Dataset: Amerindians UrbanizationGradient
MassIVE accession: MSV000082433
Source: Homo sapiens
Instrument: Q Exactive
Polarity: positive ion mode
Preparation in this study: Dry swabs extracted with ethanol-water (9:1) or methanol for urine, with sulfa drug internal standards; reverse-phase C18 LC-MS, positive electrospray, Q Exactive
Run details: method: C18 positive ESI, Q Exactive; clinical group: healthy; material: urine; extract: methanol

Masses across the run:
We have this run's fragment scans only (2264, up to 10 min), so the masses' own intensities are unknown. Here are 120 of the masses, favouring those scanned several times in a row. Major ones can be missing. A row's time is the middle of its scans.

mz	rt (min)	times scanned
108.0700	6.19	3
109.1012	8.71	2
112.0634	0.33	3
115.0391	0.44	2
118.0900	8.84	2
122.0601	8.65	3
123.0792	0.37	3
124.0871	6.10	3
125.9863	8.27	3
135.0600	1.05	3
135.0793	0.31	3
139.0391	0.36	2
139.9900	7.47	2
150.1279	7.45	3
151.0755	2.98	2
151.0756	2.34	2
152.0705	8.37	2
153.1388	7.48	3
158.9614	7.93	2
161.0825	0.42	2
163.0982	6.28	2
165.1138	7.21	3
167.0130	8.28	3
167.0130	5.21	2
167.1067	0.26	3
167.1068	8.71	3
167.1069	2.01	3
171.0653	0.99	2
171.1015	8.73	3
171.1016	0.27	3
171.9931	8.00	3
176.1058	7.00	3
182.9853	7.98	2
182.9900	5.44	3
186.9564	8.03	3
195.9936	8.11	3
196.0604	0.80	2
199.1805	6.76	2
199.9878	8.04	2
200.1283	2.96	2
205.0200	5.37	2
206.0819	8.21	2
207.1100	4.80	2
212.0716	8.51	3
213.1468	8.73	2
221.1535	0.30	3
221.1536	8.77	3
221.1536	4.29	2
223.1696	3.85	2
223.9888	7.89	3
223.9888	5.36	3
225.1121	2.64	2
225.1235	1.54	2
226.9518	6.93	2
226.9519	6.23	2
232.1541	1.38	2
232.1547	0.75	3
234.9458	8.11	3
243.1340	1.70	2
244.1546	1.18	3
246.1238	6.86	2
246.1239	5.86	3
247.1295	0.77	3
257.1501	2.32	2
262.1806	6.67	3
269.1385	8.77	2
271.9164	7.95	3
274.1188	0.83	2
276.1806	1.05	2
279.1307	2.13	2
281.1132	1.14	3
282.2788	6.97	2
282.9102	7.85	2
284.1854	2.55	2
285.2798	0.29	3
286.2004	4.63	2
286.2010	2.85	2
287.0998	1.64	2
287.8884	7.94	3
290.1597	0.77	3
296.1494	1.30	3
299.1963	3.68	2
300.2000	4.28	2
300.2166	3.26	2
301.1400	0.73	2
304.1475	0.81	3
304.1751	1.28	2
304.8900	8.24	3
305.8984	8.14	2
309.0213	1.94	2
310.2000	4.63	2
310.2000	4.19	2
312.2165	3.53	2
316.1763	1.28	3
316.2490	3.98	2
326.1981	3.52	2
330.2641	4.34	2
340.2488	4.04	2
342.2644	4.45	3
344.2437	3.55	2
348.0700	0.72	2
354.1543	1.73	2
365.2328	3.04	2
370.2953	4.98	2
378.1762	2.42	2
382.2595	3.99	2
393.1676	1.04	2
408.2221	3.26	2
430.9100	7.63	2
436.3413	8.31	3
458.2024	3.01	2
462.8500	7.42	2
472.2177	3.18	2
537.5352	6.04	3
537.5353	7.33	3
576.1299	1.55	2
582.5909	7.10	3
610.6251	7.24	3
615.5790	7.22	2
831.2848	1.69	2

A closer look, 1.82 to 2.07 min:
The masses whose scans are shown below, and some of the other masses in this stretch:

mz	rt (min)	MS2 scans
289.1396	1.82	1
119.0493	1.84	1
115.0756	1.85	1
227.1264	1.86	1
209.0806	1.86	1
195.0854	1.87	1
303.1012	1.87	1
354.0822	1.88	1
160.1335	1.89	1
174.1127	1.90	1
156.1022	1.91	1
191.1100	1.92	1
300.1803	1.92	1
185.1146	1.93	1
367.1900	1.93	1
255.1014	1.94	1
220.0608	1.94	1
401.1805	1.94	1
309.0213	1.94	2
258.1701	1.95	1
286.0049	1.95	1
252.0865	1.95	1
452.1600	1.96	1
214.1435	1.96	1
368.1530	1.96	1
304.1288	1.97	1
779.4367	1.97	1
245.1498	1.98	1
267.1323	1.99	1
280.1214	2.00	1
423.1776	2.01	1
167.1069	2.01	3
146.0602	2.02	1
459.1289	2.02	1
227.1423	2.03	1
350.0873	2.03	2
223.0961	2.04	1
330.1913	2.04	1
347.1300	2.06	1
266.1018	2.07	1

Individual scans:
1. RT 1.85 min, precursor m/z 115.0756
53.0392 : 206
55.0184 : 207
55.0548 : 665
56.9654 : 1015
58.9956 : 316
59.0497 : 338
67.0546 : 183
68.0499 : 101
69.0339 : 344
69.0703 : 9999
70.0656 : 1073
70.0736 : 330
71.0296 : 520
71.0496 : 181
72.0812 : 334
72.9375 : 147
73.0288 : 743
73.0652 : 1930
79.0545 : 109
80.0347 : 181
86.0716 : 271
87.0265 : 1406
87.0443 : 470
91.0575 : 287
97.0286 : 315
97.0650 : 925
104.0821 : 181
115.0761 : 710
Losses from the precursor: C2H2O to 73.0652, CH2O2 to 69.0703. By mass alone: 73.0652 C4H9O+, 73.0288 C3H5O2+, 70.0656 C4H8N+, 69.0703 C5H9+, 55.0548 C4H7+.

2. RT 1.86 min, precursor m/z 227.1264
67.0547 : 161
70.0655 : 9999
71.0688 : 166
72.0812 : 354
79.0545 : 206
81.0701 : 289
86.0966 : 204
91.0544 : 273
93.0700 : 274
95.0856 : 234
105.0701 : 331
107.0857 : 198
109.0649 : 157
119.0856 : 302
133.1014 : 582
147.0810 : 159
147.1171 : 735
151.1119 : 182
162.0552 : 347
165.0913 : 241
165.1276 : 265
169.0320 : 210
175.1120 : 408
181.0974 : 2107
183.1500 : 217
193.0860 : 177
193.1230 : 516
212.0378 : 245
By mass alone: 147.1171 C11H15+, 133.1014 C10H13+, 70.0655 C4H8N+.

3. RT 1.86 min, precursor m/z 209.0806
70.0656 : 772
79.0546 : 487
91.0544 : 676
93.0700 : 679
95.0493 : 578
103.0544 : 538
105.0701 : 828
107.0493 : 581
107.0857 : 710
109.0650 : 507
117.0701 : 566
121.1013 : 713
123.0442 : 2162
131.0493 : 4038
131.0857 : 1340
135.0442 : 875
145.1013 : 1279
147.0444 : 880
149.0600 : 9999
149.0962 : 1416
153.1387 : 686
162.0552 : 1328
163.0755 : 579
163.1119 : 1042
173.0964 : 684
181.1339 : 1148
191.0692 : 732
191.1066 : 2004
Best ion formula, uncertain: C11H13O4+. A better scan would help confirm this.
Peak assignments: 163.0755 C10H11O2+ (CH2O2 lost); 149.0600 C9H9O2+ (C2H4O2 lost); 147.0444 C9H7O2+ (C2H6O2 lost); 135.0442 C8H7O2+ (C3H6O2 lost); 131.0857 C10H11+ (CH2O4 lost); 131.0493 C9H7O+ (C2H6O3 lost); 123.0442 C7H7O2+ (C4H6O2 lost); 121.1013 C9H13+ (C2O4 lost); 117.0701 C9H9+ (C2H4O4 lost); 109.0650 C7H9O+ (C4H4O3 lost); 107.0857 C8H11+ (C3H2O4 lost); 107.0493 C7H7O+ (C4H6O3 lost); 105.0701 C8H9+ (C3H4O4 lost); 103.0544 C8H7+ (C3H6O4 lost); 95.0493 C6H7O+ (C5H6O3 lost); 93.0700 C7H9+ (C4H4O4 lost); 91.0544 C7H7+ (C4H6O4 lost); 79.0546 C6H7+ (C5H6O4 lost)

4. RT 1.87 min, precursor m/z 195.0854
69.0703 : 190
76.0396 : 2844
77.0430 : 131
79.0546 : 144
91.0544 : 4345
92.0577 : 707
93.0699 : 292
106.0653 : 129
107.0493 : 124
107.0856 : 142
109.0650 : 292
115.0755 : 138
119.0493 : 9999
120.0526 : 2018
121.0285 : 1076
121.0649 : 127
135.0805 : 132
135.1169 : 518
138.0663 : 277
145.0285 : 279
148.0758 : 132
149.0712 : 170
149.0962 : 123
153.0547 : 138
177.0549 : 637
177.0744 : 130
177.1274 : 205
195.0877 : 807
Composition C10H12NO3+; not identified further. The selected precursor is its M+1 isotope peak.

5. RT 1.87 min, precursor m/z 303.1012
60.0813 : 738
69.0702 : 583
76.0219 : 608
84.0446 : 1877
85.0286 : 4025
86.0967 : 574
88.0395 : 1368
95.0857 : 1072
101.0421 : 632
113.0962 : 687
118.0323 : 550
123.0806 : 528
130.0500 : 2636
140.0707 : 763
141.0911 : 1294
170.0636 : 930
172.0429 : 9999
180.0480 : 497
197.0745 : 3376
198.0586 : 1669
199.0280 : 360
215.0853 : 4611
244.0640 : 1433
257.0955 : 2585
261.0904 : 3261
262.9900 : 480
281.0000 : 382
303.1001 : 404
Likely formula C12H18N2O5S ([M+H]+, ion C12H19N2O5S+). Class: Carboxylic acids and derivatives.
Peak assignments: 303.1001 C12H19N2O5S+ precursor; 261.0904 C10H17N2O4S+ (C2H2O lost); 257.0955 C11H17N2O3S+ (CH2O2 lost); 244.0640 C10H14NO4S+ (C2H5NO lost); 215.0853 C9H15N2O2S+ (C3H4O3 lost); 198.0586 C9H12NO2S+ (C3H7NO3 lost); 197.0745 C9H13N2OS+ (C3H6O4 lost); 180.0480 C9H10NOS+ (C3H9NO4 lost); 172.0429 C7H10NO2S+ (C5H9NO3 lost); 170.0636 C8H12NOS+ (C4H7NO4 lost); 141.0911 C8H13O2+ (C4H6N2O3S lost); 140.0707 C7H10NO2+ (C5H9NO3S lost); 130.0500 C5H8NO3+ (C7H11NO2S lost); 123.0806 C8H11O+ (C4H8N2O4S lost); 118.0323 C4H8NOS+ (C8H11NO4 lost); 113.0962 C7H13O+ (C5H6N2O4S lost); 101.0421 C5H9S+; 95.0857 C7H11+; 88.0395 C3H6NO2+; 86.0967 C5H12N+; 85.0286 C4H5O2+; 84.0446 C4H6NO+; 76.0219 C2H6NS+; 69.0702 C5H9+; 60.0813 C3H10N+

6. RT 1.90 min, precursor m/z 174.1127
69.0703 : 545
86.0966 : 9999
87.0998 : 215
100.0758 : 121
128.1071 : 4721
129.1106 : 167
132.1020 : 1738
Tentatively N-acetyl-l-leucine, CC(=O)NC(CC(C)C)C(=O)O or a related isomer (C8H15NO3, [M+H]+). Class: Carboxylic acids and derivatives.
Peak assignments: 132.1020 C6H14NO2+ (C2H2O lost); 128.1071 C7H14NO+ (CH2O2 lost); 86.0966 C5H12N+ (C3H4O3 lost); 69.0703 C5H9+ (C3H7NO3 lost)

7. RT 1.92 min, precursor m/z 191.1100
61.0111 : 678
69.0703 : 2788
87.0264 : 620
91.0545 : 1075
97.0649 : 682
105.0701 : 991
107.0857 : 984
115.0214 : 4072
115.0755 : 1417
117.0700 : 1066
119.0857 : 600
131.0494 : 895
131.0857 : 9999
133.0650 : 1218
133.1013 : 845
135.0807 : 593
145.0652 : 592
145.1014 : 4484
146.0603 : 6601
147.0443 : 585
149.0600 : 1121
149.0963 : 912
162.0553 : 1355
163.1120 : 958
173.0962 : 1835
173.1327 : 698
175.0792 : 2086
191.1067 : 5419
By mass alone: 69.0703 C5H9+.

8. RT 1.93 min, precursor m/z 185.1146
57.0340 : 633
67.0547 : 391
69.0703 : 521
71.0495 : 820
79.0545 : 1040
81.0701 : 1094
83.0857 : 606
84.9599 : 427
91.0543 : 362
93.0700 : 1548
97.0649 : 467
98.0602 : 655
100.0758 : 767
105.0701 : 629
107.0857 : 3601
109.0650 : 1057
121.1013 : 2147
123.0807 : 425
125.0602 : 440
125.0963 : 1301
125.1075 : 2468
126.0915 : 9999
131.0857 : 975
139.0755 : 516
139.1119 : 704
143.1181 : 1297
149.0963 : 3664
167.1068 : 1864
Composition C10H17O3+; not identified further.
Peak assignments: 167.1068 C10H15O2+ (H2O lost); 149.0963 C10H13O+ (2 H2O lost); 139.1119 C9H15O+ (CH2O2 lost); 139.0755 C8H11O2+ (C2H6O lost); 131.0857 C10H11+ (3 H2O lost); 125.0963 C8H13O+ (C2H4O2 lost); 125.0602 C7H9O2+ (C3H8O lost); 123.0807 C8H11O+ (C2H6O2 lost); 121.1013 C9H13+ (CH2O2 + H2O lost); 109.0650 C7H9O+ (C3H8O2 lost); 107.0857 C8H11+ (C2H6O3 lost); 105.0701 C8H9+; 97.0649 C6H9O+ (C4H8O2 lost); 93.0700 C7H9+ (C3H8O3 lost); 83.0857 C6H11+ (C4H6O3 lost); 81.0701 C6H9+ (C4H8O3 lost); 79.0545 C6H7+ (C4H10O3 lost); 71.0495 C4H7O+ (C6H10O2 lost); 69.0703 C5H9+ (C5H8O3 lost); 57.0340 C3H5O+ (C7H12O2 lost)

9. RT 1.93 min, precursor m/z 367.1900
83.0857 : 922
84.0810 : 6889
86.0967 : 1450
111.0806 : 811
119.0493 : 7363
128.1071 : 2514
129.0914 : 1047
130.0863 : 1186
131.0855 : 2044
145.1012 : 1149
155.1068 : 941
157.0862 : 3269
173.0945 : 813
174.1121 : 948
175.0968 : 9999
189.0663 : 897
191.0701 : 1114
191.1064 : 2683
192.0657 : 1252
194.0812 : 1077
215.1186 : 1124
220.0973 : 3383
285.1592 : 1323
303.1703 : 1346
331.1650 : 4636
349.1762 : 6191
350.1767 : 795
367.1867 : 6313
Ranked ion formulas (unconfirmed): C15H31N2O6S+, score 0.28. By mass alone: 145.1012 C11H13+, 131.0855 C10H11+, 129.0914 C7H13O2+, 86.0967 C5H12N+, 84.0810 C5H10N+, 83.0857 C6H11+.

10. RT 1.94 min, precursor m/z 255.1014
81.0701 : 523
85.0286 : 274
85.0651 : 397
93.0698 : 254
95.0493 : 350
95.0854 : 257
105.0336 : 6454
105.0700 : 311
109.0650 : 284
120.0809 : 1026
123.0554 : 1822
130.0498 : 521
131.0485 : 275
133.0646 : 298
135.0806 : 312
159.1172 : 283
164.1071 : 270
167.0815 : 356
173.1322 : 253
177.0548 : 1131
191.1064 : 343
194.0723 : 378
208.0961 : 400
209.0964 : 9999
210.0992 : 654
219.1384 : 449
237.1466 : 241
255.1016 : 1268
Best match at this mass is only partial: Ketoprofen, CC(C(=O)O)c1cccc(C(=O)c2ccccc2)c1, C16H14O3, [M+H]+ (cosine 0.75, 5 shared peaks). Ranked ion formulas (unconfirmed): C16H15O3+, score 0.89; C8H19N2O5S+, score 0.10. The first would be C16H14O3 as [M+H]+. If C16H15O3+: assigned product ions: 209.0964 C15H13O+, 177.0548 C10H9O3+, 105.0336 C7H5O+, 81.0701 C6H9+. Losses from the precursor: CH2O2 to 209.0964, C6H6 to 177.0548.

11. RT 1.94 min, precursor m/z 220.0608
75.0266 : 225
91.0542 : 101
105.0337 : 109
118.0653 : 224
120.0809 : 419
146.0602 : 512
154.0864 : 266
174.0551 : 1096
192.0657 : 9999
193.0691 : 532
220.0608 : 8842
Tentatively 4-hydroxy-8-methoxyquinoline-2-carboxylic acid, COc1cccc2c(O)cc(C(=O)O)nc12 (C11H9NO4, [M+H]+). Class: Quinolines and derivatives.
Peak assignments: 220.0608 C11H10NO4+ precursor; 192.0657 C10H10NO3+ (CO lost); 174.0551 C10H8NO2+ (CH2O2 lost); 146.0602 C9H8NO+ (C2H2O3 lost); 120.0809 C8H10N+ (C3O4 lost)
Possible structures for C11H9NO4 [M+H]+ (probability): 4-hydroxy-8-methoxyquinoline-2-carboxylic acid, COc1cccc2c(O)cc(C(=O)O)nc12, p=0.56; not listed, p=0.44

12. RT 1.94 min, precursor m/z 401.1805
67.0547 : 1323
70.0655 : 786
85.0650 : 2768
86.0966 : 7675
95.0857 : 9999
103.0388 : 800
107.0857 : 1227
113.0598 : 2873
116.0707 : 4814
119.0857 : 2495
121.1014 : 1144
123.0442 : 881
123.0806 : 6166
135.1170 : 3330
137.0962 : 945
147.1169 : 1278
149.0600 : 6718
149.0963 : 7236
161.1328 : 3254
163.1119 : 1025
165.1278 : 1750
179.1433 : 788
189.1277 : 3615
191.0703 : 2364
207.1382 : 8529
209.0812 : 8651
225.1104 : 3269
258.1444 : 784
By mass alone: 165.1278 C11H17O+, 161.1328 C12H17+, 147.1169 C11H15+, 135.1170 C10H15+, 121.1014 C9H13+, 119.0857 C9H11+, 116.0707 C5H10NO2+, 107.0857 C8H11+, 103.0388 C4H7O3+, 95.0857 C7H11+, 86.0966 C5H12N+, 70.0655 C4H8N+, 67.0547 C5H7+.

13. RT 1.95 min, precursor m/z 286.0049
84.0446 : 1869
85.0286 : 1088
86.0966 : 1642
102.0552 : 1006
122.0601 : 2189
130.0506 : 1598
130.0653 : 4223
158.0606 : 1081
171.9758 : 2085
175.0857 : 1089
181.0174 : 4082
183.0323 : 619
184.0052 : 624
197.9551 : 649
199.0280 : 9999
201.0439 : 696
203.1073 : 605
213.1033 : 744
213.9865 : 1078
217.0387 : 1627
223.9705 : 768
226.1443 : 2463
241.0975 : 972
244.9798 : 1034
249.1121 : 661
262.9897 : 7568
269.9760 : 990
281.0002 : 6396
By mass alone: 85.0286 C4H5O2+, 84.0446 C4H6NO+.

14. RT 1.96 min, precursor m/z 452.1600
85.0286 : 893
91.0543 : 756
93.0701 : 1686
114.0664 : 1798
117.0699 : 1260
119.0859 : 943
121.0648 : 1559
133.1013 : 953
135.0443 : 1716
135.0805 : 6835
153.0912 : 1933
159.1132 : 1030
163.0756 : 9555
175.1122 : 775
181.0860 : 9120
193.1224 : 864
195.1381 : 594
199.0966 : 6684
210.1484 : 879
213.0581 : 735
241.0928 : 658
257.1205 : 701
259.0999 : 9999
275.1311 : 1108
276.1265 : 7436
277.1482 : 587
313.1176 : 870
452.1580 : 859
Best ion formula, uncertain: C18H30NO10S+.
Peak assignments: 452.1580 C18H30NO10S+ precursor; 277.1482 C13H25O4S+ (C5H5NO6 lost); 276.1265 C12H22NO4S+ (C6H8O6 lost); 275.1311 C13H23O4S+ (C5H7NO6 lost); 259.0999 C12H19O4S+ (C6H11NO6 lost); 257.1205 C13H21O3S+ (C5H9NO7 lost); 241.0928 C8H17O8+; 213.0581 C10H13O3S+; 210.1484 C12H20NO2+; 199.0966 C10H15O4+; 195.1381 C12H19O2+; 193.1224 C12H17O2+; 181.0860 C10H13O3+; 175.1122 C12H15O+; 163.0756 C10H11O2+; 153.0912 C9H13O2+; 135.0805 C9H11O+; 135.0443 C8H7O2+; 133.1013 C10H13+; 121.0648 C8H9O+; 119.0859 C9H11+; 117.0699 C9H9+; 93.0701 C7H9+; 91.0543 C7H7+; 85.0286 C4H5O2+

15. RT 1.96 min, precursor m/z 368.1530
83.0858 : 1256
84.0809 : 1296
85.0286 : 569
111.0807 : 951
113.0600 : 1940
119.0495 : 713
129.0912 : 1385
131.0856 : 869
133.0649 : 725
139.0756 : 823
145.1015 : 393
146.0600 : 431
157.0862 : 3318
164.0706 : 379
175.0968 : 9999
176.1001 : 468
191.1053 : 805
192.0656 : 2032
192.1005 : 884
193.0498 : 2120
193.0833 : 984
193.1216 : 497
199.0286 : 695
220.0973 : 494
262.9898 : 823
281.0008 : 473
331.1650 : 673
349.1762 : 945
Best ion formula, uncertain: C14H26NO10+. A better scan would help confirm this.
Peak assignments: 220.0973 C12H14NO3+; 193.1216 C12H17O2+; 193.0498 C10H9O4+; 192.0656 C10H10NO3+; 175.0968 C8H15O4+ (C6H11NO6 lost); 157.0862 C8H13O3+; 139.0756 C8H11O2+; 133.0649 C9H9O+; 131.0856 C10H11+; 129.0912 C7H13O2+; 119.0495 C8H7O+; 113.0600 C6H9O2+; 111.0807 C7H11O+; 85.0286 C4H5O2+; 83.0858 C6H11+

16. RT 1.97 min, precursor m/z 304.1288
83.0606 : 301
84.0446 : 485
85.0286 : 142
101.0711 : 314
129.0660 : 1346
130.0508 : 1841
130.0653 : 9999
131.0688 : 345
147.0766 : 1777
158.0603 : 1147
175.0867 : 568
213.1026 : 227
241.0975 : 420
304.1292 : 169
[M+H]+ of C15H17N3O4, probably indol-3-ylacetylglutamine, NC(=O)CCC(NC(=O)Cc1c[nH]c2ccccc12)C(=O)O. Class: Carboxylic acids and derivatives.
Peak assignments: 304.1292 C15H18N3O4+ precursor; 241.0975 C14H13N2O2+ (CH5NO2 lost); 175.0867 C10H11N2O+ (piece *NC(=O)Cc1c[nH]c2ccccc12); 158.0603 C10H8NO+ (piece *C(=O)Cc1c[nH]c2ccccc12); 147.0766 C5H11N2O3+ (piece *NC(CCC(N)=O)C(=O)O); 130.0653 C9H8N+ indolylmethyl (quinolinium); 130.0508 C5H8NO3+ (piece *C(CCC(N)=O)C(=O)O); 129.0660 C5H9N2O2+ (C10H9NO2 lost); 84.0446 C4H6NO+
Possible structures for C15H17N3O4 [M+H]+ (probability): indol-3-ylacetylglutamine, NC(=O)CCC(NC(=O)Cc1c[nH]c2ccccc12)C(=O)O, p=0.72; not listed, p=0.28

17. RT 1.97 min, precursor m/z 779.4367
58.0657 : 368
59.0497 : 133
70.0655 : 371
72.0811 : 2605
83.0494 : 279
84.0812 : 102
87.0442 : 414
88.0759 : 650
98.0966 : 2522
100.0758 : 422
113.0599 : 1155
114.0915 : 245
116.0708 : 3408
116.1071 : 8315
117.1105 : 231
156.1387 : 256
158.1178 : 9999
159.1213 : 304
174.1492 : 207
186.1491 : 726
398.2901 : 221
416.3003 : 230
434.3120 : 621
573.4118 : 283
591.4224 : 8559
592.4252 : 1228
By mass alone: 116.0708 C5H10NO2+, 98.0966 C6H12N+, 88.0759 C4H10NO+, 72.0811 C4H10N+.

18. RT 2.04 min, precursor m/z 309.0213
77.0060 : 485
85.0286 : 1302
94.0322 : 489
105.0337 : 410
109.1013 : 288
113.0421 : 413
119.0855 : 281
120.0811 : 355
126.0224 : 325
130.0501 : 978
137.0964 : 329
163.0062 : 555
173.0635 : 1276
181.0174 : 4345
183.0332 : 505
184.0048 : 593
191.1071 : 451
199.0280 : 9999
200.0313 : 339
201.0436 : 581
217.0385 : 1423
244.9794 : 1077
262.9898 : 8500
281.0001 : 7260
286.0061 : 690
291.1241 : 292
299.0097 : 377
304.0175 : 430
Likely calcium adduct ion: CaC11H13N2O4S+.

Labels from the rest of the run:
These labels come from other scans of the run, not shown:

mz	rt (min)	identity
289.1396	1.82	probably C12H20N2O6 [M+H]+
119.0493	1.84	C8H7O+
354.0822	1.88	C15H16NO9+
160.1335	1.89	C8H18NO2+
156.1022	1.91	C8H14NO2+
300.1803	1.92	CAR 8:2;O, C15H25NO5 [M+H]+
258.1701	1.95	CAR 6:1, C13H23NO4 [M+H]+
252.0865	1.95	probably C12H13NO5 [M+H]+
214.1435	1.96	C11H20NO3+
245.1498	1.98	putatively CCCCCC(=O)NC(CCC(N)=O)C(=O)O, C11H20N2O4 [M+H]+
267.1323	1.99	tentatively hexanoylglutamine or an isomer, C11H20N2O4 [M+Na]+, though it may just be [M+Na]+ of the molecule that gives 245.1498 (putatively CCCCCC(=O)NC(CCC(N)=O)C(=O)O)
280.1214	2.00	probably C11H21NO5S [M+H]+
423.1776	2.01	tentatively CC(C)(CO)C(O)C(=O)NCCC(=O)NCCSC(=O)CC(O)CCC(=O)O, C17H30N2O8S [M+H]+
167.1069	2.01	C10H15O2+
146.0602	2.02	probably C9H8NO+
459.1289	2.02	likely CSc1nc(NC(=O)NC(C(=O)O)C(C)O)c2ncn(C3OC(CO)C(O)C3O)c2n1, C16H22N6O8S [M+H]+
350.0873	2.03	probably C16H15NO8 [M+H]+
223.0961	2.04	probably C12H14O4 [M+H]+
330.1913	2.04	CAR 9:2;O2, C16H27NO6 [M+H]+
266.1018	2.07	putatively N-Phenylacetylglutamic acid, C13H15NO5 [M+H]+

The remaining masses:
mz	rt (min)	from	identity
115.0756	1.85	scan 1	unknown
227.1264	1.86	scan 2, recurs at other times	unknown (perhaps background, or a peak's tail)
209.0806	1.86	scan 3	tentatively C11H13O4+
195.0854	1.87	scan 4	perhaps an isotope peak of C10H12NO3+
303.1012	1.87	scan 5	probably C12H18N2O5S [M+H]+
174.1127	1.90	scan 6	tentatively N-acetyl-l-leucine or an isomer, C8H15NO3 [M+H]+
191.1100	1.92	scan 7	unknown
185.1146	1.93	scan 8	C10H17O3+
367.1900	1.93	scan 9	unknown
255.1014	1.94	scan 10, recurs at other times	unknown (perhaps background, or a peak's tail)
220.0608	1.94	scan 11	tentatively 4-hydroxy-8-methoxyquinoline-2-carboxylic acid, C11H9NO4 [M+H]+
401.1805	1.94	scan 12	unknown
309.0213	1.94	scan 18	probably a calcium adduct ion
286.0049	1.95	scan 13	unknown
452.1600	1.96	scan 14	tentatively C18H30NO10S+
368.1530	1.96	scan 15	tentatively C14H26NO10+
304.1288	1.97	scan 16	likely indol-3-ylacetylglutamine, C15H17N3O4 [M+H]+
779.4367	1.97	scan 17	unknown
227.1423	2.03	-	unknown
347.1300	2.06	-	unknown